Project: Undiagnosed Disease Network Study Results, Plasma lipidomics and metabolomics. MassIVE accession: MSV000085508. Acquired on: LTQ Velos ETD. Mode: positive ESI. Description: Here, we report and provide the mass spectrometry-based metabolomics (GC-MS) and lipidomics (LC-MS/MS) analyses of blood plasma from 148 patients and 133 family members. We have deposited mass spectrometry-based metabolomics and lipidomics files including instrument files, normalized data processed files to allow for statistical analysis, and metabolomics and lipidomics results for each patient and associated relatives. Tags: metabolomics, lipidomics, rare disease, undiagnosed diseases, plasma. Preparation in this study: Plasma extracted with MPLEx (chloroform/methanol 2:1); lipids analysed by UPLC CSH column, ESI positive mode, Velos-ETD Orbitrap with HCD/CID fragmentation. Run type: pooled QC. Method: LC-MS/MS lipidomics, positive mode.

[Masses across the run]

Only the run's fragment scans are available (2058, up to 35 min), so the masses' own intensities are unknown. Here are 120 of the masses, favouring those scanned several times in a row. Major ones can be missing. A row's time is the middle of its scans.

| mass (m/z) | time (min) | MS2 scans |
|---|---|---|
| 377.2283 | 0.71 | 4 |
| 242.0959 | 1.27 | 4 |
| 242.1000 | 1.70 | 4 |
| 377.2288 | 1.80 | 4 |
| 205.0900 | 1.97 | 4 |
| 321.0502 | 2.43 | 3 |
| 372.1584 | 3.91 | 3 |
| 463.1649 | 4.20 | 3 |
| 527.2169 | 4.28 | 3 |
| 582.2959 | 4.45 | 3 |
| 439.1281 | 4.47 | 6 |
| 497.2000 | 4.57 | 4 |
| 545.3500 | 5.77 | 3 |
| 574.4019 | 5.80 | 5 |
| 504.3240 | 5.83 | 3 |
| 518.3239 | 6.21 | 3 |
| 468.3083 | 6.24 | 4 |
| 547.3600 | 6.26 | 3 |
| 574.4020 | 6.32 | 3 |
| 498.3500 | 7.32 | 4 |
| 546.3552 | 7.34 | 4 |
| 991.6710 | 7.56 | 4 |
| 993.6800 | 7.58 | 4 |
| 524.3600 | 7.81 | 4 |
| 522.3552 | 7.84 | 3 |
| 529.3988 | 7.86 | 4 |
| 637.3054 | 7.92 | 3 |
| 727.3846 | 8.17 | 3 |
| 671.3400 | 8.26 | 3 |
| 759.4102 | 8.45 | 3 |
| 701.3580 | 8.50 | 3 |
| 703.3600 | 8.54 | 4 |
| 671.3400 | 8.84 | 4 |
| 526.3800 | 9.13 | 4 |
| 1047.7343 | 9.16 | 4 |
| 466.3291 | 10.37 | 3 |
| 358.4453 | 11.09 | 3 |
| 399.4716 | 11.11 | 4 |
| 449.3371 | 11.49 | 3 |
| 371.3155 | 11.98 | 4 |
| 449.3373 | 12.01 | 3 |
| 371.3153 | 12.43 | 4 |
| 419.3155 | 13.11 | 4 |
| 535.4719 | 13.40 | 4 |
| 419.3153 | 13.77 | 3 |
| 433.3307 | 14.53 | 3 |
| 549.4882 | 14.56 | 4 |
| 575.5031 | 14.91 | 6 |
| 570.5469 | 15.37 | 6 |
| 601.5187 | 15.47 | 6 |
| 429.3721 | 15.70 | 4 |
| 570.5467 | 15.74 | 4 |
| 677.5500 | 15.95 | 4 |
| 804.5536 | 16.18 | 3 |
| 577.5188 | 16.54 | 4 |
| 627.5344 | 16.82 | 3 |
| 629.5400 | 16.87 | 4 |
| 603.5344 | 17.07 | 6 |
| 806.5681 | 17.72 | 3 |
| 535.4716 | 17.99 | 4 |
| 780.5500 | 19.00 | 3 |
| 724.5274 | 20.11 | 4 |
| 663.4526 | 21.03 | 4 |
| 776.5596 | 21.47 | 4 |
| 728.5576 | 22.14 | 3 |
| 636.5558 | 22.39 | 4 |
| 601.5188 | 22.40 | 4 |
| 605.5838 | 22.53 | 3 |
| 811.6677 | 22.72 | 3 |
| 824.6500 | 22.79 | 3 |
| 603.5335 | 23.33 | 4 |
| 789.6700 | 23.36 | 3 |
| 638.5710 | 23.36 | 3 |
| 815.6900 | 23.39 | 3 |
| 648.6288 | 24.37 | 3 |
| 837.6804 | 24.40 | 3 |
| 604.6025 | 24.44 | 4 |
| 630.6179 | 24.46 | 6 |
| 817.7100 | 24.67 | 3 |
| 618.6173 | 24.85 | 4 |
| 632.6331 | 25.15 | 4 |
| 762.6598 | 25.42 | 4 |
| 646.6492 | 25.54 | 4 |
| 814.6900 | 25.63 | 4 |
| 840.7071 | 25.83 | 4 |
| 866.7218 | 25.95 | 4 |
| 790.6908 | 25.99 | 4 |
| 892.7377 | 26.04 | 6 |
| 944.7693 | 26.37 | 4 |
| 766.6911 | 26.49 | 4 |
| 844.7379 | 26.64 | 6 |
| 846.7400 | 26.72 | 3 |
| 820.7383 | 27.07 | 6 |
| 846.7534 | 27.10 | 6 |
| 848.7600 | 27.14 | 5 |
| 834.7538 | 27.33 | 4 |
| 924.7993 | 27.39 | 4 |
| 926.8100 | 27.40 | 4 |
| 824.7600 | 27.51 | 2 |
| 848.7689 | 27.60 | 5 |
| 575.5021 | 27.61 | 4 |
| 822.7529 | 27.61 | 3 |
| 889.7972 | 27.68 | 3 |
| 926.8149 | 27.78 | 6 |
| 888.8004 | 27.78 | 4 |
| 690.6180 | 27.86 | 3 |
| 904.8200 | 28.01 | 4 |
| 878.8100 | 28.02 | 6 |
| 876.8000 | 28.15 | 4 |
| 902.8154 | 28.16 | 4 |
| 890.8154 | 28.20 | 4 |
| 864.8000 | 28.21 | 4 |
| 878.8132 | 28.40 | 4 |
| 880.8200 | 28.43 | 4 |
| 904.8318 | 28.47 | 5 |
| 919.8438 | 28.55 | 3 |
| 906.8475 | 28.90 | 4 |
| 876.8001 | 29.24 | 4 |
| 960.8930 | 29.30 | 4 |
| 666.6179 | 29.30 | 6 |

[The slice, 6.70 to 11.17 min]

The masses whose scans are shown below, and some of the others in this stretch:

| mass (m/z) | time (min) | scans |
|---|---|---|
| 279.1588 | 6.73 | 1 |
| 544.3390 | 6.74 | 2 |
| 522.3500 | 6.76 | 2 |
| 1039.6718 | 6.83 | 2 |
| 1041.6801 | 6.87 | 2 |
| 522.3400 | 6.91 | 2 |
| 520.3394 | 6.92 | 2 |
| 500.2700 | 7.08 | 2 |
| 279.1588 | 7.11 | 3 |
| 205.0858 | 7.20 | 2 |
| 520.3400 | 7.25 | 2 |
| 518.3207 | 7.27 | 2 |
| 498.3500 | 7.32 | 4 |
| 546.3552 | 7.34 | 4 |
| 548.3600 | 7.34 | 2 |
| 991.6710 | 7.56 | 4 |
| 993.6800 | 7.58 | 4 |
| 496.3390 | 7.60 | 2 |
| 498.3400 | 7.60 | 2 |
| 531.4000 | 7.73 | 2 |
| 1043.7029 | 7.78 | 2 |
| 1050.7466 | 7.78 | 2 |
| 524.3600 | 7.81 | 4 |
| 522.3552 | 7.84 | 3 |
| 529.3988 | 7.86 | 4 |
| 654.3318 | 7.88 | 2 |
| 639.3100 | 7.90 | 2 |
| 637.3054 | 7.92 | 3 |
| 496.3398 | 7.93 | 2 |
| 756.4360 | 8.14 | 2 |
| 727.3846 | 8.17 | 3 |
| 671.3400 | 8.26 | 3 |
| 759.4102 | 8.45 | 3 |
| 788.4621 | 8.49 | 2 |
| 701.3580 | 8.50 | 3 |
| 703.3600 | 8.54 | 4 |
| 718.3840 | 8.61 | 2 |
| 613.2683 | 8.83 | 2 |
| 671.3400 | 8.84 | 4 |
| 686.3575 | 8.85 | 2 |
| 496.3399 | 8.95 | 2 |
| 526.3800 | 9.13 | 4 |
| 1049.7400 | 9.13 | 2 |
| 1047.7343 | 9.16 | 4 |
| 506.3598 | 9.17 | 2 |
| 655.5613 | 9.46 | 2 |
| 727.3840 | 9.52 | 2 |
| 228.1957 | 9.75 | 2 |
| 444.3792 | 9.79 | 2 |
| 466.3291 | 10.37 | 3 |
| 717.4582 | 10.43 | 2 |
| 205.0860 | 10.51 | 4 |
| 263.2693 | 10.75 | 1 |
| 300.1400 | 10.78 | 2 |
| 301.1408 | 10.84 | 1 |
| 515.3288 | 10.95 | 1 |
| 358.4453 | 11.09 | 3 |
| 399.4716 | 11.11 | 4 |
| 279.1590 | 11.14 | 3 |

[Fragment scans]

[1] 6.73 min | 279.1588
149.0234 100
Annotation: [M+H]+ of C16H22O4; a weak lead is Dibutyl phthalate, CCCCOC(=O)c1ccccc1C(=O)OCCCC or something close to it. Estimated probability 0.52. Class: Benzene and substituted derivatives.

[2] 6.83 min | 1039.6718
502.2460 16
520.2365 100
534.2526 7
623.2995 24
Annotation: Tentative composition C52H101N2O14P2+. This scan alone may not settle the call. Some main peaks are unassigned, so the spectrum may be mixed.

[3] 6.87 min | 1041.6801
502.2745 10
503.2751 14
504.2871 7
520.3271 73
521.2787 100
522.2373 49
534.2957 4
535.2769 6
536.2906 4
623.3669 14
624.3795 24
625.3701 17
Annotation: Tentative composition C52H101N2O14P2+. The selected precursor is its M+2 isotope peak.

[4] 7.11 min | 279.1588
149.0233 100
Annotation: [M+H]+ of C16H22O4; a weak lead is Dibutyl phthalate, CCCCOC(=O)c1ccccc1C(=O)OCCCC or something close to it. Estimated probability 0.52. Class: Benzene and substituted derivatives.

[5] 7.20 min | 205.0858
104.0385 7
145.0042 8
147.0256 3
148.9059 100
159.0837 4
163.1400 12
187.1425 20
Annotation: Tentative composition C12H13O3+. This scan alone may not settle the call. Some main peaks are unassigned, so the spectrum may be mixed.

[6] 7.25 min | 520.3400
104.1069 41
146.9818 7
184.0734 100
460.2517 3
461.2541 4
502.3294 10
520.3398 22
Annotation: Fragments: 184.0734 C5H15NO4P+, 104.1069 C5H14NO+. C26H51NO7P+; most likely C26H50NO7P as [M+H]+. No structure assigned. Estimated probability 0.96. Class: Glycerophospholipids.

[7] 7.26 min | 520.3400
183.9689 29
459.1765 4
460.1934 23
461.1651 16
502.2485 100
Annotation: Ion formula C26H51NO7P+; adduct and structure open. This scan alone may not settle the call. Some main peaks are unassigned, so the spectrum may be mixed.

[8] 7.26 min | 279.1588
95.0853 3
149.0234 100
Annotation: [M+H]+ of C16H22O4; a weak lead is Dibutyl phthalate, CCCCOC(=O)c1ccccc1C(=O)OCCCC or something close to it. Estimated probability 0.52. Class: Benzene and substituted derivatives.

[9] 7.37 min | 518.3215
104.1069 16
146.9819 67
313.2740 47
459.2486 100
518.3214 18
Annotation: Mass differences fit C3H9N to 459.2486. Tentatively the lipid LPC 16:0 (C24H50NO7P, [M+Na]+). Estimated probability 0.64.

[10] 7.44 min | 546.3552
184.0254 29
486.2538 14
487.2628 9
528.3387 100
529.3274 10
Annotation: Ion formula C28H53NO7P+; adduct and structure open. This scan alone may not settle the call.

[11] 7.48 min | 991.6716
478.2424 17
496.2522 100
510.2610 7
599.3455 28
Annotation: Ion formula C48H101N2O14P2+; adduct and structure open. This scan alone may not settle the call.

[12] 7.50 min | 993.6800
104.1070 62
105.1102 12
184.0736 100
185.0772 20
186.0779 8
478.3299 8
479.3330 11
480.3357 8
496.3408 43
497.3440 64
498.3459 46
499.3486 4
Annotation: Tentative composition C48H101N2O14P2+. The selected precursor is its M+2 isotope peak. Estimated probability 0.60.

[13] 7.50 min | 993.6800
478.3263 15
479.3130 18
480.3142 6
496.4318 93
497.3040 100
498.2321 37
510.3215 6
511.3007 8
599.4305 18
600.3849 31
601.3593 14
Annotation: Tentative composition C48H101N2O14P2+. The selected precursor is its M+2 isotope peak. Estimated probability 0.58.

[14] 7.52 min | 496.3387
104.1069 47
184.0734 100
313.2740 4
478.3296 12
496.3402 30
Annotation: Fragment formulas: 478.3296 C24H49NO6P+, 184.0734 C5H15NO4P+, 104.1069 C5H14NO+. Fragments are those of a lysophosphatidylcholine. Mass fits LPC 16:0, C24H50NO7P, as [M+H]+. The spectrum gives chain length, not branching or attachment site.

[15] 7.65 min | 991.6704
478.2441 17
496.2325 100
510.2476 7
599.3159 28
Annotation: Elutes with scan 14, and the two masses fit one molecule, C24H50NO7P, as [M+H]+ there and [2M+H]+ here. So this ion is probably C48H101N2O14P2+.

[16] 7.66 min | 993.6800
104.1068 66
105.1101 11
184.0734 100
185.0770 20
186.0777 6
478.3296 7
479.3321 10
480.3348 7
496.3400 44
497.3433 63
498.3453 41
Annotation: Tentative composition C48H101N2O14P2+. The selected precursor is its M+2 isotope peak. Estimated probability 0.56.

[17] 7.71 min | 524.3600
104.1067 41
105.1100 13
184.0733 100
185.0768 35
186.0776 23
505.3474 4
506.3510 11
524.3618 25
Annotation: Mass differences fit H2O to 506.3510. Tentative composition C26H53NO7P+. The selected precursor is its M+2 isotope peak. Estimated probability 0.74.

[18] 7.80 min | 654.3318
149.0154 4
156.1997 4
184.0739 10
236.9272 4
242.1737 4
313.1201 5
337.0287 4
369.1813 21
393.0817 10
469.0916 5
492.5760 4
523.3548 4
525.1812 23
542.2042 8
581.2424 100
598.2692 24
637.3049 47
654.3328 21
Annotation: Mass differences fit NH3 to 637.3049, C4H8 to 598.2692. Assigned product ions: 637.3049 C33H51O8P2+, 598.2692 C29H46NO8P2+, 581.2424 C29H43O8P2+, 525.1812 C25H35O8P2+. Tentative composition C33H54NO8P2+. Estimated probability 0.58.

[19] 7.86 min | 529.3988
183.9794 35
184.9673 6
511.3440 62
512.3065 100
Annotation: Tentative composition C32H53N2O4+. This scan alone may not settle the call. Some main peaks are unassigned, so the spectrum may be mixed.

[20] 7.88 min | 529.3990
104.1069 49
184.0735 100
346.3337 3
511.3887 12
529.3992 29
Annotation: Mass differences fit H2O to 511.3887. Candidate ion formulas, none certain: C32H53N2O4+, score 0.83; C25H58N2O7P+, score 0.15. The first would be C32H52N2O4 as [M+H]+. Under C32H53N2O4+: fragments: 511.3887 C32H51N2O3+, 104.1069 C5H14NO+. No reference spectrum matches.

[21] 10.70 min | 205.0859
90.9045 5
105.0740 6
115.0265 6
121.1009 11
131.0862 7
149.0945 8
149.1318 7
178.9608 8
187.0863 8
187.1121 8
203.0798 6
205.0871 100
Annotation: Mass differences fit C2H2O3 to 131.0862. Assigned product ions: 131.0862 C10H11+, 121.1009 C9H13+. Tentative composition C12H13O3+.

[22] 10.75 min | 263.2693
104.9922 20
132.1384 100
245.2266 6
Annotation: Tentative composition C14H35N2O2+. Estimated probability 0.74.

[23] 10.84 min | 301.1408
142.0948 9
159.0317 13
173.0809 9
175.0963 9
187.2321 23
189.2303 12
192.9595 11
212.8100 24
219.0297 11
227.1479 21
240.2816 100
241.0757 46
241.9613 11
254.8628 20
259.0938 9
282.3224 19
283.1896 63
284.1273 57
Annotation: Tentative composition C16H22NaO4+. This scan alone may not settle the call. Some main peaks are unassigned, so the spectrum may be mixed.

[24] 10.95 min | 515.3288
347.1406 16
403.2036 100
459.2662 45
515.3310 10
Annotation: Mass differences fit C4H8 to 459.2662. C31H48O4P+; most likely C31H47O4P as [M+H]+. No structure assigned. Estimated probability 0.85.

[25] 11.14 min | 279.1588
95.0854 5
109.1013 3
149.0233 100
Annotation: [M+H]+ of C16H22O4; a weak lead is Dibutyl phthalate, CCCCOC(=O)c1ccccc1C(=O)OCCCC or something close to it. Estimated probability 0.52. Class: Benzene and substituted derivatives.

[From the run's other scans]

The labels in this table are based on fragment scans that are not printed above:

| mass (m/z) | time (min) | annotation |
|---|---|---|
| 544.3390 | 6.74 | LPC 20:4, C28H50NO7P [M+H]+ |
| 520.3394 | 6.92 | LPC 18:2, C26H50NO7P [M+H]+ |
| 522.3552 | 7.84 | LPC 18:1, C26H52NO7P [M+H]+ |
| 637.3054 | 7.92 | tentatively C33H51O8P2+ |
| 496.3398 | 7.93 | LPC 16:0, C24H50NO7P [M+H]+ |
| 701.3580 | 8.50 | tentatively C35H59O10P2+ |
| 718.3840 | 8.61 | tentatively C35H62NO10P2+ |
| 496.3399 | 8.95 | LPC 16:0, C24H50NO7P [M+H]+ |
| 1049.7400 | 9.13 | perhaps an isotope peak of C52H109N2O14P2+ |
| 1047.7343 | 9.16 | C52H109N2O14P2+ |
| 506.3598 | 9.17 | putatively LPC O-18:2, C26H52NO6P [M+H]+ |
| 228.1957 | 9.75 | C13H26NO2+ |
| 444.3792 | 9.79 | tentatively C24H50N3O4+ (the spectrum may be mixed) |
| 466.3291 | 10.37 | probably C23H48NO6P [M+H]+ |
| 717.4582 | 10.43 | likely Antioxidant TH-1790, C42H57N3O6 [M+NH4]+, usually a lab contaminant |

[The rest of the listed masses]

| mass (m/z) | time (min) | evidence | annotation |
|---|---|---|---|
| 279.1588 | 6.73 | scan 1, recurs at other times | tentatively Dibutyl phthalate or an isomer, C16H22O4 [M+H]+, usually a lab contaminant (perhaps background, or a peak's tail) |
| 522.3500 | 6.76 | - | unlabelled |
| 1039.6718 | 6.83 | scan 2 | tentatively C52H101N2O14P2+ (the spectrum may be mixed) |
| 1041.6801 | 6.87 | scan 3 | perhaps an isotope peak of C52H101N2O14P2+ |
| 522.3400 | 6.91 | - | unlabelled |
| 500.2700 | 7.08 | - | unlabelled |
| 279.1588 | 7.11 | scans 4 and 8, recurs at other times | tentatively Dibutyl phthalate or an isomer, C16H22O4 [M+H]+, usually a lab contaminant (perhaps background, or a peak's tail) |
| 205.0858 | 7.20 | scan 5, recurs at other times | tentatively C12H13O3+ (the spectrum may be mixed) (perhaps background, or a peak's tail) |
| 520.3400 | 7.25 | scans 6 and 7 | probably C26H50NO7P [M+H]+ |
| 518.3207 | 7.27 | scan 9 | tentatively LPC 16:0, C24H50NO7P [M+Na]+ |
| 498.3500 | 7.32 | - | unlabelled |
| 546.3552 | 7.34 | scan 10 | probably C28H53NO7P+ |
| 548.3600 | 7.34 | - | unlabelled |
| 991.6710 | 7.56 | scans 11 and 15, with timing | probably [2M+H]+ of the molecule that gives 496.3390 (LPC 16:0) |
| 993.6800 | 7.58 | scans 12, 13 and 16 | perhaps an isotope peak of C48H101N2O14P2+ |
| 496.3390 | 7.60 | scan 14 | LPC 16:0, C24H50NO7P [M+H]+ |
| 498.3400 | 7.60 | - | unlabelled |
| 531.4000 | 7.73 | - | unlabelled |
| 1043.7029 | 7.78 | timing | probably [2M+H]+ of the molecule that gives 522.3552 (LPC 18:1) |
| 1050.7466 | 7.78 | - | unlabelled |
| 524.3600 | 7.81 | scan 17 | perhaps an isotope peak of C26H53NO7P+ |
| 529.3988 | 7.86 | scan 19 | tentatively C32H53N2O4+ (the spectrum may be mixed) |
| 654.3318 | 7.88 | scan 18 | tentatively C33H54NO8P2+ |
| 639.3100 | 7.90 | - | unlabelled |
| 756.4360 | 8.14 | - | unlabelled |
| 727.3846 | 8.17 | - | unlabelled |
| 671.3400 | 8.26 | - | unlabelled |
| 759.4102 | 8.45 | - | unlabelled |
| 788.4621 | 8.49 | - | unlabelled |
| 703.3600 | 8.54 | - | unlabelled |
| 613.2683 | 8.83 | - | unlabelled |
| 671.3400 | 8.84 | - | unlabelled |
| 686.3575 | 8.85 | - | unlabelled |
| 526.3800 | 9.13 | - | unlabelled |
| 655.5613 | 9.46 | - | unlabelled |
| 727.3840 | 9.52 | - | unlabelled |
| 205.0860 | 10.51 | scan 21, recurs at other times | tentatively C12H13O3+ (perhaps background, or a peak's tail) |
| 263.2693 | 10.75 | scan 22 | tentatively C14H35N2O2+ |
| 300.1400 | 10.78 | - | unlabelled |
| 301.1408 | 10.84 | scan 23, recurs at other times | tentatively C16H22NaO4+ (the spectrum may be mixed) (perhaps background, or a peak's tail) |
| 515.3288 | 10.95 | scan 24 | probably C31H47O4P [M+H]+ |
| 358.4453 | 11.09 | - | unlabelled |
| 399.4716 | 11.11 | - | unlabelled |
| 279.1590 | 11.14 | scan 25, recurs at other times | tentatively Dibutyl phthalate or an isomer, C16H22O4 [M+H]+, usually a lab contaminant (perhaps background, or a peak's tail) |

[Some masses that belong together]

- At 7.60 min, 2 masses probably come from one molecule, LPC 16:0 (C24H50NO7P): 496.3390 [M+H]+ and 991.6710 [2M+H]+.
- At 7.84 min, 2 masses probably come from one molecule, LPC 18:1 (C26H52NO7P): 522.3552 [M+H]+ and 1043.7029 [2M+H]+.